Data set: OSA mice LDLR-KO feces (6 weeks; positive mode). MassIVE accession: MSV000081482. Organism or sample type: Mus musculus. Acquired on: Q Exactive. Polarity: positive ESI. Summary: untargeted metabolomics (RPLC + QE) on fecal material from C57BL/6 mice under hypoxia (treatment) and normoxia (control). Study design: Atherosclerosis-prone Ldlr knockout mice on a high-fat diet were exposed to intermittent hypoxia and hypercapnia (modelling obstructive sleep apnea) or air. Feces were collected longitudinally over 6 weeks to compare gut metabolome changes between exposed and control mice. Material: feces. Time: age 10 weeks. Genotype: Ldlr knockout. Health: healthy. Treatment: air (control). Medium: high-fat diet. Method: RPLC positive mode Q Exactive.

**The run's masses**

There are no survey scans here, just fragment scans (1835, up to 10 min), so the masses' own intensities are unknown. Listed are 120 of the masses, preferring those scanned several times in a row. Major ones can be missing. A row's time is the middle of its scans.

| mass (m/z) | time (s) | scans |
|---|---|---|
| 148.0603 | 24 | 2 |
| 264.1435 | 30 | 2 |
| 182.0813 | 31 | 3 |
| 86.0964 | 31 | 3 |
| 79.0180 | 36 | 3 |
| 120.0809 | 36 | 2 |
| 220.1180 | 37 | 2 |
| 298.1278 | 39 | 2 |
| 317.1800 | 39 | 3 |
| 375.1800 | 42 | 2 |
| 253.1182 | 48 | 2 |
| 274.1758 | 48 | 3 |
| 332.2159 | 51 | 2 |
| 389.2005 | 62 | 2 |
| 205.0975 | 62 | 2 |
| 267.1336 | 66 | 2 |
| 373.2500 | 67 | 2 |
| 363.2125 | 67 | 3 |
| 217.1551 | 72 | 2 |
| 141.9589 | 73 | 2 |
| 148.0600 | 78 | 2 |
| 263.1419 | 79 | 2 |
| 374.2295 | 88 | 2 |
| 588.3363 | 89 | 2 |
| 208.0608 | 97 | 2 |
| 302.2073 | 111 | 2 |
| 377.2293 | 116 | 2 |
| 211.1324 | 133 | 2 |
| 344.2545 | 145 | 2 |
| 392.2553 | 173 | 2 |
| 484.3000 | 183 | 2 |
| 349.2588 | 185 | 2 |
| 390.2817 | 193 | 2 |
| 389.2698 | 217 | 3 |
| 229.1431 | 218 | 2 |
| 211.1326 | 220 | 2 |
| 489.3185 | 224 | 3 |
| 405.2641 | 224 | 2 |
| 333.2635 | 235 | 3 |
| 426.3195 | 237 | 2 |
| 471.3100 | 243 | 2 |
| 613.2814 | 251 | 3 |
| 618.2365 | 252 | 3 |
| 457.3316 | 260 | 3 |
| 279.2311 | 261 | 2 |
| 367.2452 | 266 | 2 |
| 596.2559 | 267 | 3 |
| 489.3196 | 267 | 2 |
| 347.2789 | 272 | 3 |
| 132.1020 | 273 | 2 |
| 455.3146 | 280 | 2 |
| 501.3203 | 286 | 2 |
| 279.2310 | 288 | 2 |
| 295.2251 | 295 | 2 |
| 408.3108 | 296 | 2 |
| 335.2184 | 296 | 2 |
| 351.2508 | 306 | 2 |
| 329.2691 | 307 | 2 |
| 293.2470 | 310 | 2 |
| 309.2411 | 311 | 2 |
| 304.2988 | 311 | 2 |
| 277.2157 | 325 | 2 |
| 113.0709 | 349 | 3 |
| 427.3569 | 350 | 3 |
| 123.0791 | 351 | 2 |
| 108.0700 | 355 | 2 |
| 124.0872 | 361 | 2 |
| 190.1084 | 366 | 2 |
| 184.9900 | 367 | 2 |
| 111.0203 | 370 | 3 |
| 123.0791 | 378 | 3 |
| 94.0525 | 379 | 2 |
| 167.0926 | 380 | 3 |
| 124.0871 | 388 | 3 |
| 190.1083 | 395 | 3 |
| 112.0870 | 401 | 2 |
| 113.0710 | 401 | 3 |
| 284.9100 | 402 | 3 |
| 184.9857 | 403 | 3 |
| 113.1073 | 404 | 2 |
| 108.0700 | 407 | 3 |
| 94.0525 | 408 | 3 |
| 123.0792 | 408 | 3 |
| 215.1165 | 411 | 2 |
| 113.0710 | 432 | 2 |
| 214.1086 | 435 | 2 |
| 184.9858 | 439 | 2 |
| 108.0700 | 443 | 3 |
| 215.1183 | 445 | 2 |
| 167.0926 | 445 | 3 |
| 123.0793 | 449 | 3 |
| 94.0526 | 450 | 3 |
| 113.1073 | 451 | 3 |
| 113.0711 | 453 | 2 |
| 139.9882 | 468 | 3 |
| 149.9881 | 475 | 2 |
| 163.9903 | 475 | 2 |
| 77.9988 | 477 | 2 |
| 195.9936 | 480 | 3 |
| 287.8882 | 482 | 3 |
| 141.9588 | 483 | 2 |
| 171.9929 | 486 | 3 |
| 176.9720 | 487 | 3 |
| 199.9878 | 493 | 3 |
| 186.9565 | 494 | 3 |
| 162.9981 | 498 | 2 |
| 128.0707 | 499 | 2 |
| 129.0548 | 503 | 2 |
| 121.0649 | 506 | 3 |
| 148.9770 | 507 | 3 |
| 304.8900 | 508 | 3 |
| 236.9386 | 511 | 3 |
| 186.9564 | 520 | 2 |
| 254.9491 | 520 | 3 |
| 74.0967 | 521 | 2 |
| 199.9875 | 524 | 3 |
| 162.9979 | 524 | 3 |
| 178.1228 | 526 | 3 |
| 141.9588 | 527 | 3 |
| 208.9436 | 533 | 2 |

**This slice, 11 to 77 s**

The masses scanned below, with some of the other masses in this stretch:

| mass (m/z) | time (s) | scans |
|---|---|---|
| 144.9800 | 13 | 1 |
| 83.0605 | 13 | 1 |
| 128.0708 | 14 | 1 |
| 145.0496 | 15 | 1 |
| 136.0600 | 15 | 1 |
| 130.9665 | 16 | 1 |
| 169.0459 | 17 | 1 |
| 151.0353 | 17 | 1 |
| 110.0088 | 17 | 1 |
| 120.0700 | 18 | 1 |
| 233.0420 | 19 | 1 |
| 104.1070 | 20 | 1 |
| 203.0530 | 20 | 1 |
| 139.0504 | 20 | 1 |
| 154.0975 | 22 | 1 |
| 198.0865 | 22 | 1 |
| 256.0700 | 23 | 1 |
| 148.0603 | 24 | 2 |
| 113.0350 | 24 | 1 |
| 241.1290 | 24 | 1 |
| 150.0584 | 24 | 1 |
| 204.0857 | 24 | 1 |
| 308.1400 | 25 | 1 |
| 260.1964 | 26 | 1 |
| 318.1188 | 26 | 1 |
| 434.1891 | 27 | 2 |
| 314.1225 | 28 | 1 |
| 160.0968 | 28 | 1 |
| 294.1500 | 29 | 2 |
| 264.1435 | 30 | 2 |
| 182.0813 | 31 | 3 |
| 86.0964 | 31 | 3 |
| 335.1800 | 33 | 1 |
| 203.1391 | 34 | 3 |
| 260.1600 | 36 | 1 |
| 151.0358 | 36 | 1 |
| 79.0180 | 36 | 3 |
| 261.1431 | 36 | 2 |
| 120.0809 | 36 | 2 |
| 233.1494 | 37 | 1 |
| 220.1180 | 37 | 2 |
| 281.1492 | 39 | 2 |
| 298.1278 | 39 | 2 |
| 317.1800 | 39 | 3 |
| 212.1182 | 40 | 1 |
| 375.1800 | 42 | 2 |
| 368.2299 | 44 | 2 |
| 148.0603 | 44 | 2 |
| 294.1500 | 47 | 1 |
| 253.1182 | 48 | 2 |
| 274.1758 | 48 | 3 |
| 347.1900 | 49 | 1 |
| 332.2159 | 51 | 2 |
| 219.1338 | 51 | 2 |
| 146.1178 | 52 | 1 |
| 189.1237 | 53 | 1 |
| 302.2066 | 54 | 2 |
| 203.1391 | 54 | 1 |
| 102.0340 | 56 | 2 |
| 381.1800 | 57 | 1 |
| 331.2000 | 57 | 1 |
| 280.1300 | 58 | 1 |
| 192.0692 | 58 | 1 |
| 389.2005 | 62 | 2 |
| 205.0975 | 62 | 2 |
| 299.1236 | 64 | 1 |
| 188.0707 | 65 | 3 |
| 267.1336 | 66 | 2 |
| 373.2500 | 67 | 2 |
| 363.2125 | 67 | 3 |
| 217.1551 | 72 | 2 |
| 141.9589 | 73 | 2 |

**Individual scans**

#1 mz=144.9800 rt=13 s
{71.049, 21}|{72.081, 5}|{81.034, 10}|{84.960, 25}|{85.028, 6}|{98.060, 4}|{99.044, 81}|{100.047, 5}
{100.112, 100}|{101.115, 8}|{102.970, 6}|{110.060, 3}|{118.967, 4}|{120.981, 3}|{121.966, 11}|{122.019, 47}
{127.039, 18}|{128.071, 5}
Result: Reads as inorganic or metal-containing ion. This scan alone may not settle the call.

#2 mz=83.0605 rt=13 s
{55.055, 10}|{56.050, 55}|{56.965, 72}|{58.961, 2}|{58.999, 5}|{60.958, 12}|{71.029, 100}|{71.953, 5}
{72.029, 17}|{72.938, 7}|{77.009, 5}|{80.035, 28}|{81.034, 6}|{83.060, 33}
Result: Composition C4H7N2+; not identified further. This scan alone may not settle the call. Much of the strong signal is not assigned to this ion.

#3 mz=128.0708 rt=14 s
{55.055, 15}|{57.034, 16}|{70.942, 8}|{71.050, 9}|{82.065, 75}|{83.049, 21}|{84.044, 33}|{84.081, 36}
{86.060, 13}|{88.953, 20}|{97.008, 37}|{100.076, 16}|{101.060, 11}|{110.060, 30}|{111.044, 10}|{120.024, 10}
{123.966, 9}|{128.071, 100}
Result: Ion C6H10NO2+, likely [M+H]+ of C6H9NO2; structure open.
Possible structures for C6H11NO3 [M+H-H2O]+ (probability):
  10% Allysine, NC(CCCC=O)C(=O)O
  5% 5-oxo-norleucine, CC(=O)CCC(N)C(=O)O
  85% none of these
Assigned peaks:
  55.055 C4H7+ loss of C2H3NO2
  57.034 C3H5O+ loss of C3H5NO
  71.050 C4H7O+ loss of C2H3NO
  82.065 C5H8N+ loss of CH2O2
  83.049 C5H7O+ loss of CH3NO
  84.044 C4H6NO+ loss of C2H4O
  84.081 C5H10N+ loss of CO2
  86.060 C4H8NO+ loss of C2H2O
  100.076 C5H10NO+ loss of CO
  101.060 C5H9O2+ loss of HCN
  110.060 C6H8NO+ loss of H2O
  111.044 C6H7O2+ loss of NH3
  128.071 C6H10NO2+ (precursor)

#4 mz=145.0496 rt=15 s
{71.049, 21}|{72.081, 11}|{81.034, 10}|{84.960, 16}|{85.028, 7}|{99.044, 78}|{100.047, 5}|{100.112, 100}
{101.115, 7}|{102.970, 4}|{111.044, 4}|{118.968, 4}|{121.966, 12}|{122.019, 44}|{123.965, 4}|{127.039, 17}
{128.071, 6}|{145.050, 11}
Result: Composition C6H9O4+; not identified further. Much of the strong signal is not assigned to this ion.

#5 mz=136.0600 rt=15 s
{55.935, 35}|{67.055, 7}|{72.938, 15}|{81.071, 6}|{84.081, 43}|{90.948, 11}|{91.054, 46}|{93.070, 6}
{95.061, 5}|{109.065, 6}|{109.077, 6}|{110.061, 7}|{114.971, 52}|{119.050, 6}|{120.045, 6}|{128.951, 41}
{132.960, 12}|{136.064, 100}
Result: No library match. No formula scored well. Fragments with one fitting formula: 67.055 C5H7+.

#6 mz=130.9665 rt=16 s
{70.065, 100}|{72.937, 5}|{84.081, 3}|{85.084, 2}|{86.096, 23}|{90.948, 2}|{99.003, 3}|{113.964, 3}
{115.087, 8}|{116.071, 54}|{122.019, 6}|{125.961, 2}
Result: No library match. No formula scored well.

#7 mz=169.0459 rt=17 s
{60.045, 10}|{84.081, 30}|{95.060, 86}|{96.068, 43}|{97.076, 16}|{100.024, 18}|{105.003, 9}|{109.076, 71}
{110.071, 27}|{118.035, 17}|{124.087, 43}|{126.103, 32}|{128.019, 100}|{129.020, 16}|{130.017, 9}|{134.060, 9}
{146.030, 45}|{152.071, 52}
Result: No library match. No formula scored well.

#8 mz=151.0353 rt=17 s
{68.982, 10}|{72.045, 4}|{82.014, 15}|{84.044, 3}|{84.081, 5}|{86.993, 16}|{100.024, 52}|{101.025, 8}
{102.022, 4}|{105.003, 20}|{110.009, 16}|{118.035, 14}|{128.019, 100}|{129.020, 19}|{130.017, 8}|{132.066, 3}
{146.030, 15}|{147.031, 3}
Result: Likely magnesium adduct ion: MgC5H7N2O2+.

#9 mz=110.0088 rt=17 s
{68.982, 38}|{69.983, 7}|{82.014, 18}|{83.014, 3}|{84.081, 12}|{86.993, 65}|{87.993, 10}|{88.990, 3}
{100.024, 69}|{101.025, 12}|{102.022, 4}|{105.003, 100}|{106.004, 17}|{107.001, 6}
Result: Likely magnesium adduct ion: MgC3H4NO2+.

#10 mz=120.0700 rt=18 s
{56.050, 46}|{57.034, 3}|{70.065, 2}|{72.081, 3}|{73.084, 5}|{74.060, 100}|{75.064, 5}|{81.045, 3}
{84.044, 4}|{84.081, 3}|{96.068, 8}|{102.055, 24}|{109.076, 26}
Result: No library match. No formula scored well.

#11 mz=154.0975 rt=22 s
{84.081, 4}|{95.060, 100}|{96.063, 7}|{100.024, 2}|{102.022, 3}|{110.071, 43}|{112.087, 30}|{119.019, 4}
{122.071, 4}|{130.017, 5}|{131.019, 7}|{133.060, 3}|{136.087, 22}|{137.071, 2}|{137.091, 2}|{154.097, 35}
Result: [M+H]+ of C7H11N3O, probably N-Acetylhistamine, CC(=O)NCCc1c[nH]cn1.
Possible structures for C7H11N3O [M+H]+ (probability):
  71% N-Acetylhistamine, CC(=O)NCCc1c[nH]cn1
  29% none of these
Assigned peaks:
  95.060 C5H7N2+ loss of C2H5NO
  110.071 C5H8N3+ loss of C2H4O
  112.087 C5H10N3+ loss of C2H2O
  136.087 C7H10N3+ loss of H2O
  154.097 C7H12N3O+ (precursor)

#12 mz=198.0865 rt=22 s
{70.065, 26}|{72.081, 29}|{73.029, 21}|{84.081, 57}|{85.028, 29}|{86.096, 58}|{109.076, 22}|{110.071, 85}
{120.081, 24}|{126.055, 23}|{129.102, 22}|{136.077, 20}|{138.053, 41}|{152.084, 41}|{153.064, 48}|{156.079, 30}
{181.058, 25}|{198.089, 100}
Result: Tentatively N-Acetylhistidine, CC(=O)NC(Cc1cnc[nH]1)C(=O)O or a related isomer (C8H11N3O3, [M+H]+).
Possible structures for C8H11N3O3 [M+H]+ (probability):
  45% N-Acetylhistidine, CC(=O)NC(Cc1cnc[nH]1)C(=O)O
  55% none of these
Assigned peaks:
  70.065 C4H8N+
  72.081 C4H10N+
  73.029 C3H5O2+
  84.081 C5H10N+
  85.028 C4H5O2+
  86.096 C5H12N+
  109.076 C6H9N2+ loss of C2H3NO3
  110.071 C5H8N3+ loss of C3H4O3
  126.055 C6H8NO2+ loss of C2H4N2O
  198.089 C8H12N3O3+ (precursor)

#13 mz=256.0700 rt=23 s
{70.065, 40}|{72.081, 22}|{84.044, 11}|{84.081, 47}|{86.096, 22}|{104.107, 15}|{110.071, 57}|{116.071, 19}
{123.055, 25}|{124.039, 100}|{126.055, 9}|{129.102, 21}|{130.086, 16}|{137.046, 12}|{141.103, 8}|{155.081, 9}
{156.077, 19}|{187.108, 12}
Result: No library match. No formula scored well. Fragments with one fitting formula: 116.071 C5H10NO2+, 104.107 C5H14NO+, 84.044 C4H6NO+, 72.081 C4H10N+, 70.065 C4H8N+. Commonly read as 70.065 (proline immonium), though other structures fit.

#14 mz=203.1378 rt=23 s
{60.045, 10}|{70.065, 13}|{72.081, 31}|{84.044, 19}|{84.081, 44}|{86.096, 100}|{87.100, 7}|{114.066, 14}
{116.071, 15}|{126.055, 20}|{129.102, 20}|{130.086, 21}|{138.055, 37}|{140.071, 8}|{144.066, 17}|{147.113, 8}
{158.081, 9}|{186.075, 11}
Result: Ion C9H19N2O3+, likely [M+H]+ of C9H18N2O3; structure open. Likely class: Carboxylic acids and derivatives.
Assigned peaks:
  60.045 C2H6NO+
  70.065 C4H8N+
  72.081 C4H10N+
  84.044 C4H6NO+
  84.081 C5H10N+
  86.096 C5H12N+
  116.071 C5H10NO2+ loss of C4H9NO
  126.055 C6H8NO2+
  129.102 C6H13N2O+ loss of C3H6O2
  130.086 C6H12NO2+ loss of C3H7NO
  140.071 C7H10NO2+
  144.066 C6H10NO3+ loss of C3H9N
  147.113 C6H15N2O2+ loss of C3H4O
  158.081 C7H12NO3+ loss of C2H7N

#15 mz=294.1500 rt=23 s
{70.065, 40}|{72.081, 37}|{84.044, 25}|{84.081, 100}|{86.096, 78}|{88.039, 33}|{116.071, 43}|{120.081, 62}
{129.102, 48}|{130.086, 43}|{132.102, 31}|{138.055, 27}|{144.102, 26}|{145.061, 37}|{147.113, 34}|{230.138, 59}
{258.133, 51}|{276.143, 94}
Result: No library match. No formula scored well. Fragments with one fitting formula: 120.081 C8H10N+, 116.071 C5H10NO2+, 88.039 C3H6NO2+, 86.096 C5H12N+, 84.081 C5H10N+, 84.044 C4H6NO+, 72.081 C4H10N+, 70.065 C4H8N+. Commonly read as 120.081 (phenylalanine immonium), 86.096 (leucine or isoleucine immonium), 84.081 (lysine or pipecolate immonium), though other structures fit.

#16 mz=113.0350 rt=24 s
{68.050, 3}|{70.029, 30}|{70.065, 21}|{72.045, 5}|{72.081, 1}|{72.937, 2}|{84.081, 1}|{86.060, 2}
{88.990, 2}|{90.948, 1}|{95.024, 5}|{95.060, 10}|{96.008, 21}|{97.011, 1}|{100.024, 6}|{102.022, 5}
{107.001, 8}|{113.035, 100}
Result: Tentatively Uracil, O=c1cc[nH]c(=O)[nH]1 (C4H4N2O2, [M+H]+).
Possible structures for C4H4N2O2 [M+H]+ (probability):
  51% Uracil, O=c1cc[nH]c(=O)[nH]1
  3% 4-iminooxazin-3-one, N=c1cco[nH]c1=O
  46% none of these
Assigned peaks:
  70.029 C3H4NO+ loss of HNCO
  95.024 C4H3N2O+ loss of H2O
  96.008 C4H2NO2+ loss of NH3
  113.035 C4H5N2O2+ (precursor)

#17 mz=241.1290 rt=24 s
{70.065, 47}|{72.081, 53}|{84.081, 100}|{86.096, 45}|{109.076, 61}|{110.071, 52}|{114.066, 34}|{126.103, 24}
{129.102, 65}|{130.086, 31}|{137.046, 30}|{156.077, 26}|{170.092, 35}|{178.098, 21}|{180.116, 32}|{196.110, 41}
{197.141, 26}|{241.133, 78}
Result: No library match. Tentative formulas, best first: C10H17N4O3+ 0.25. Neutral losses: CO2 to 197.141. Fragments with one fitting formula: 109.076 C6H9N2+, 86.096 C5H12N+, 84.081 C5H10N+, 72.081 C4H10N+, 70.065 C4H8N+. Commonly read as 86.096 (leucine or isoleucine immonium), 84.081 (lysine or pipecolate immonium), 70.065 (proline immonium), though other structures fit.

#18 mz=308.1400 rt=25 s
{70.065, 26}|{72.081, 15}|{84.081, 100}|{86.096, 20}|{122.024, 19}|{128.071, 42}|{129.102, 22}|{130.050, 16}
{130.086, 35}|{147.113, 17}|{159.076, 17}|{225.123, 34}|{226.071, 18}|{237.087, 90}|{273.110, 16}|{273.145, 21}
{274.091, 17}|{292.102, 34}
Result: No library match. No formula scored well. Fragments with one fitting formula: 130.050 C5H8NO3+, 86.096 C5H12N+, 84.081 C5H10N+, 72.081 C4H10N+, 70.065 C4H8N+. Commonly read as 86.096 (leucine or isoleucine immonium), 84.081 (lysine or pipecolate immonium), 70.065 (proline immonium), though other structures fit.

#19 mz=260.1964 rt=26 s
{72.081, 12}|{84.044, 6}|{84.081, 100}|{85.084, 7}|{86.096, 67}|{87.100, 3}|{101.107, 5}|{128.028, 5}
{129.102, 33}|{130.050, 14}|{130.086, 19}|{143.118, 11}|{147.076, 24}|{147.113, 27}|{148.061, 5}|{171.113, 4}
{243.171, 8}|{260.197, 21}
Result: Ion C12H26N3O3+, likely [M+H]+ of C12H25N3O3; structure open. Likely class: Carboxylic acids and derivatives.
Possible structures for C12H25N3O3 [M+H]+ (probability):
  9% Lysyl-Isoleucine, CCC(C)C(NC(=O)C(N)CCCCN)C(=O)O
  5% isoleucyl-lysine, CCC(C)C(N)C(=O)NC(CCCCN)C(=O)O
  5% H-Lys-Leu-OH, CC(C)CC(NC(=O)C(N)CCCCN)C(=O)O
  3% 6-amino-2-(2-aminohexanoylamino)hexanoic acid, CCCCC(N)C(=O)NC(CCCCN)C(=O)O
  78% none of these
Assigned peaks:
  72.081 C4H10N+
  84.044 C4H6NO+
  84.081 C5H10N+
  86.096 C5H12N+
  101.107 C5H13N2+
  129.102 C6H13N2O+
  130.050 C5H8NO3+
  130.086 C6H12NO2+
  143.118 C7H15N2O+
  147.076 C5H11N2O3+
  147.113 C6H15N2O2+
  243.171 C12H23N2O3+ loss of NH3
  260.197 C12H26N3O3+ (precursor)

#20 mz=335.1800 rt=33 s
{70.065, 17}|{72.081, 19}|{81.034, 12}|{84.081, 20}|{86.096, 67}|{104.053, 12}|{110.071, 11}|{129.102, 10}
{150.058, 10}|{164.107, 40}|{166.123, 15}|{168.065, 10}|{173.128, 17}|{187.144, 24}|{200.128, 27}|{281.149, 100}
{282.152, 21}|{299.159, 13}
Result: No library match. Tentative formulas, best first: C14H27N2O7+ 0.55. The first would be C14H26N2O7 as [M+H]+. If C14H27N2O7+: peaks explained: 299.159 C14H23N2O5+, 281.149 C14H21N2O4+, 200.128 C10H18NO3+, 187.144 C9H19N2O2+, 173.128 C8H17N2O2+, 168.065 C8H10NO3+, 166.123 C10H16NO+, 164.107 C10H14NO+, 129.102 C6H13N2O+, 86.096 C5H12N+, 84.081 C5H10N+, 81.034 C5H5O+, 72.081 C4H10N+, 70.065 C4H8N+. Neutral losses: 2 H2O to 299.159, 3 H2O to 281.149, C6H10O5 to 173.128.

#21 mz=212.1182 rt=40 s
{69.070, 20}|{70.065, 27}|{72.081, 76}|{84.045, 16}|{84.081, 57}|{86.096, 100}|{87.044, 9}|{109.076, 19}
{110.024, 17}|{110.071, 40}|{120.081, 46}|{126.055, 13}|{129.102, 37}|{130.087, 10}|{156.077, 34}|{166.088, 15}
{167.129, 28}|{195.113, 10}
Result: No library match. Tentative formulas, best first: C13H14N3+ 0.44. Fragments with one fitting formula: 120.081 C8H10N+, 86.096 C5H12N+, 84.081 C5H10N+, 72.081 C4H10N+. Commonly read as 120.081 (phenylalanine immonium), 86.096 (leucine or isoleucine immonium), 84.081 (lysine or pipecolate immonium), though other structures fit.

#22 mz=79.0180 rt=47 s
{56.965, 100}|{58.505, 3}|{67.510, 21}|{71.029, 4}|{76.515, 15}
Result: Tentative composition C5H3O+. May be an in-source fragment. Much of the strong signal is not assigned to this ion.

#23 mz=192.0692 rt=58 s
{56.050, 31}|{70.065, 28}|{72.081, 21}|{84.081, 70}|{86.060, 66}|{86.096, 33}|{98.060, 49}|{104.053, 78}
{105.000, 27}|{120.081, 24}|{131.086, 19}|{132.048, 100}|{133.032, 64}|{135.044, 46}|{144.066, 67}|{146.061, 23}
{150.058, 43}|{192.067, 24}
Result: Tentatively N-acetyl-dl-methionine, CSCCC(NC(C)=O)C(=O)O or a related isomer (C7H13NO3S, [M+H]+).
Possible structures for C7H13NO3S [M+H]+ (probability):
  36% N-acetyl-dl-methionine, CSCCC(NC(C)=O)C(=O)O
  64% none of these
Assigned peaks:
  56.050 C3H6N+
  70.065 C4H8N+
  72.081 C4H10N+
  84.081 C5H10N+
  86.060 C4H8NO+
  86.096 C5H12N+
  98.060 C5H8NO+ loss of C2H6O2S
  104.053 C4H10NS+ loss of C3H4O3
  105.000 C3H5O2S+ loss of C4H9NO
  132.048 C5H10NOS+ loss of C2H4O2
  133.032 C5H9O2S+ loss of C2H5NO
  144.066 C6H10NO3+ loss of CH4S
  150.058 C5H12NO2S+ loss of C2H2O
  192.067 C7H14NO3S+ (precursor)

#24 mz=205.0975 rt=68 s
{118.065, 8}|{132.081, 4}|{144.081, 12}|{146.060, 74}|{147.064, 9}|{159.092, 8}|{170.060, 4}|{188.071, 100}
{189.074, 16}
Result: Putatively Tryptophan (C11H12N2O2, [M+H]+): NC(Cc1c[nH]c2ccccc12)C(=O)O Could also be O=C(O)CNCc1c[nH]c2ccccc12. (Organoheterocyclic compounds / Indoles and derivatives).
Assigned peaks:
  118.065 C8H8N+ loss of C3H5NO2
  132.081 C9H10N+ loss of C2H3NO2
  144.081 C10H10N+ loss of CH3NO2
  146.060 C9H8NO+ loss of C2H5NO
  159.092 C10H11N2+ loss of CH2O2
  170.060 C11H8NO+ loss of H2O + NH3
  188.071 C11H10NO2+ loss of NH3

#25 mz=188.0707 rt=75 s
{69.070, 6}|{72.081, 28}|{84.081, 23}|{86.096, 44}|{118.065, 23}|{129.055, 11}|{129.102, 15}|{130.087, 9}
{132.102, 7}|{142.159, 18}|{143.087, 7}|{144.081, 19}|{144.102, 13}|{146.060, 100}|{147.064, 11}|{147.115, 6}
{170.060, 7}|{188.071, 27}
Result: Appears at about the same time as scan 24, and the two masses fit one molecule, C11H12N2O2, as [M+H]+ there and [M+H-NH3]+ here. So this ion is probably C11H10NO2+.

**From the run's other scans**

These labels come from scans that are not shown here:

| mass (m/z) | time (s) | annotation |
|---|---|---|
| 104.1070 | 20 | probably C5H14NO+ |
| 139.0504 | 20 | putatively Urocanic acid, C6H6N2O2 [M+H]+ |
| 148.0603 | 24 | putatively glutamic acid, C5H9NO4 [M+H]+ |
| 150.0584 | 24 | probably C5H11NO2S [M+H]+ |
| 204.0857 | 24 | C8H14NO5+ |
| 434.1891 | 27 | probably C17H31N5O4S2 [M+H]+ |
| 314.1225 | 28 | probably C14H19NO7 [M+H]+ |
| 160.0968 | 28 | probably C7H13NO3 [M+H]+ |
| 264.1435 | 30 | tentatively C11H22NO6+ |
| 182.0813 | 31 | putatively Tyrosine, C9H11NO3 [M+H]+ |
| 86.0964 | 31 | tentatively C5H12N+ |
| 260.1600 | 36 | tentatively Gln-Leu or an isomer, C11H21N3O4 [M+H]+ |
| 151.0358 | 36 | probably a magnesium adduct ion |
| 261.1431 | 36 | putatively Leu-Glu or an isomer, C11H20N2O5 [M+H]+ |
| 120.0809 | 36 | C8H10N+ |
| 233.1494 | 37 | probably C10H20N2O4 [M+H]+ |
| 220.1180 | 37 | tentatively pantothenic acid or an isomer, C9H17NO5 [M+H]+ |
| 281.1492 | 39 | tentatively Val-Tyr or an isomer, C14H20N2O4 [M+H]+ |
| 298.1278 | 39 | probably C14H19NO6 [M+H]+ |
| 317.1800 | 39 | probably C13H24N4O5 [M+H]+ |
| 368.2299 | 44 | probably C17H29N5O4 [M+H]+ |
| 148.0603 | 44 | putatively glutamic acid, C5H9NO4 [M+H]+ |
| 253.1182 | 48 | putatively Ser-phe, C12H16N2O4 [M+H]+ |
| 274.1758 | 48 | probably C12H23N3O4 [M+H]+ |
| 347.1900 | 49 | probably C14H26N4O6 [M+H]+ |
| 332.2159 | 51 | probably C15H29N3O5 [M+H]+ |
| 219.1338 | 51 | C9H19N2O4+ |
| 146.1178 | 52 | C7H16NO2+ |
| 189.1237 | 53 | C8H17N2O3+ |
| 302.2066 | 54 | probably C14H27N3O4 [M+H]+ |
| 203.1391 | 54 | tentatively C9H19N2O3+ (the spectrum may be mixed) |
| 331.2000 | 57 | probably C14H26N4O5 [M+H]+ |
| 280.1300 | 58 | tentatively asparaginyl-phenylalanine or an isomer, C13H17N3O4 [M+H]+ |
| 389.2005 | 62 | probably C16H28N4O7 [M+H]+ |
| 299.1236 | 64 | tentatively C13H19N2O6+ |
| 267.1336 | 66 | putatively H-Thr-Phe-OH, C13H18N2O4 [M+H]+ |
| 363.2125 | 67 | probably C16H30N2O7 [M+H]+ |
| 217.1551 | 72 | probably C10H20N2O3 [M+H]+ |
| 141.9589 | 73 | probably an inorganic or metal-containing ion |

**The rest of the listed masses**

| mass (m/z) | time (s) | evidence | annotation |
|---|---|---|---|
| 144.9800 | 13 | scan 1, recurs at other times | probably an inorganic or metal-containing ion (perhaps background, or a peak's tail) |
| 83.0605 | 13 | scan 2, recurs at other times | probably C4H7N2+ (the spectrum may be mixed) (perhaps background, or a peak's tail) |
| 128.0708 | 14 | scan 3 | probably C6H9NO2 [M+H]+ |
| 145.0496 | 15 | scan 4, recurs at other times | probably C6H9O4+ (the spectrum may be mixed) (perhaps background, or a peak's tail) |
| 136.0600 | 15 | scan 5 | unknown |
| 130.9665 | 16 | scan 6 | unknown |
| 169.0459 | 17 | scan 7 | unknown |
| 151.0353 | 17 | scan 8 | probably a magnesium adduct ion |
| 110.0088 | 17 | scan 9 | probably a magnesium adduct ion |
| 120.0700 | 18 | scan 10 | unknown |
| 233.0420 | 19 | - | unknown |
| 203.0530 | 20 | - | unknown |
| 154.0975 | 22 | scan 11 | likely N-Acetylhistamine, C7H11N3O [M+H]+ |
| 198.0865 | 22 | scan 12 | tentatively N-Acetylhistidine or an isomer, C8H11N3O3 [M+H]+ |
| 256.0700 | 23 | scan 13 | unknown |
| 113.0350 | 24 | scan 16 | tentatively Uracil, C4H4N2O2 [M+H]+ |
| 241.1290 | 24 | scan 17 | unknown |
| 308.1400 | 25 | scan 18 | unknown |
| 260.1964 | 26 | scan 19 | probably C12H25N3O3 [M+H]+ |
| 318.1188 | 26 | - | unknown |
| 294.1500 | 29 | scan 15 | unknown |
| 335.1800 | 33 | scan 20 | unknown |
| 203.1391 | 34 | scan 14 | probably C9H18N2O3 [M+H]+ |
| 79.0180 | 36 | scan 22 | tentatively C5H3O+ (the spectrum may be mixed) |
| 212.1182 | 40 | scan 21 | unknown |
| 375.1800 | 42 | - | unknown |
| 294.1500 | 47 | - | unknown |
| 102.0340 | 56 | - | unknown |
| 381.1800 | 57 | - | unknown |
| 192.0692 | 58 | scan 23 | tentatively N-acetyl-dl-methionine or an isomer, C7H13NO3S [M+H]+ |
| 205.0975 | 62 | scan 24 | putatively Tryptophan or an isomer, C11H12N2O2 [M+H]+ |
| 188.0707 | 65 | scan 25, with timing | probably [M+H-NH3]+ of the molecule that gives 205.0975 (putatively Tryptophan or an isomer) |
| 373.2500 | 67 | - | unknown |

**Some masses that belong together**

- At 62 s, 2 masses probably come from one molecule, putatively Tryptophan or an isomer (C11H12N2O2): 205.0975 [M+H]+ and 188.0707 [M+H-NH3]+.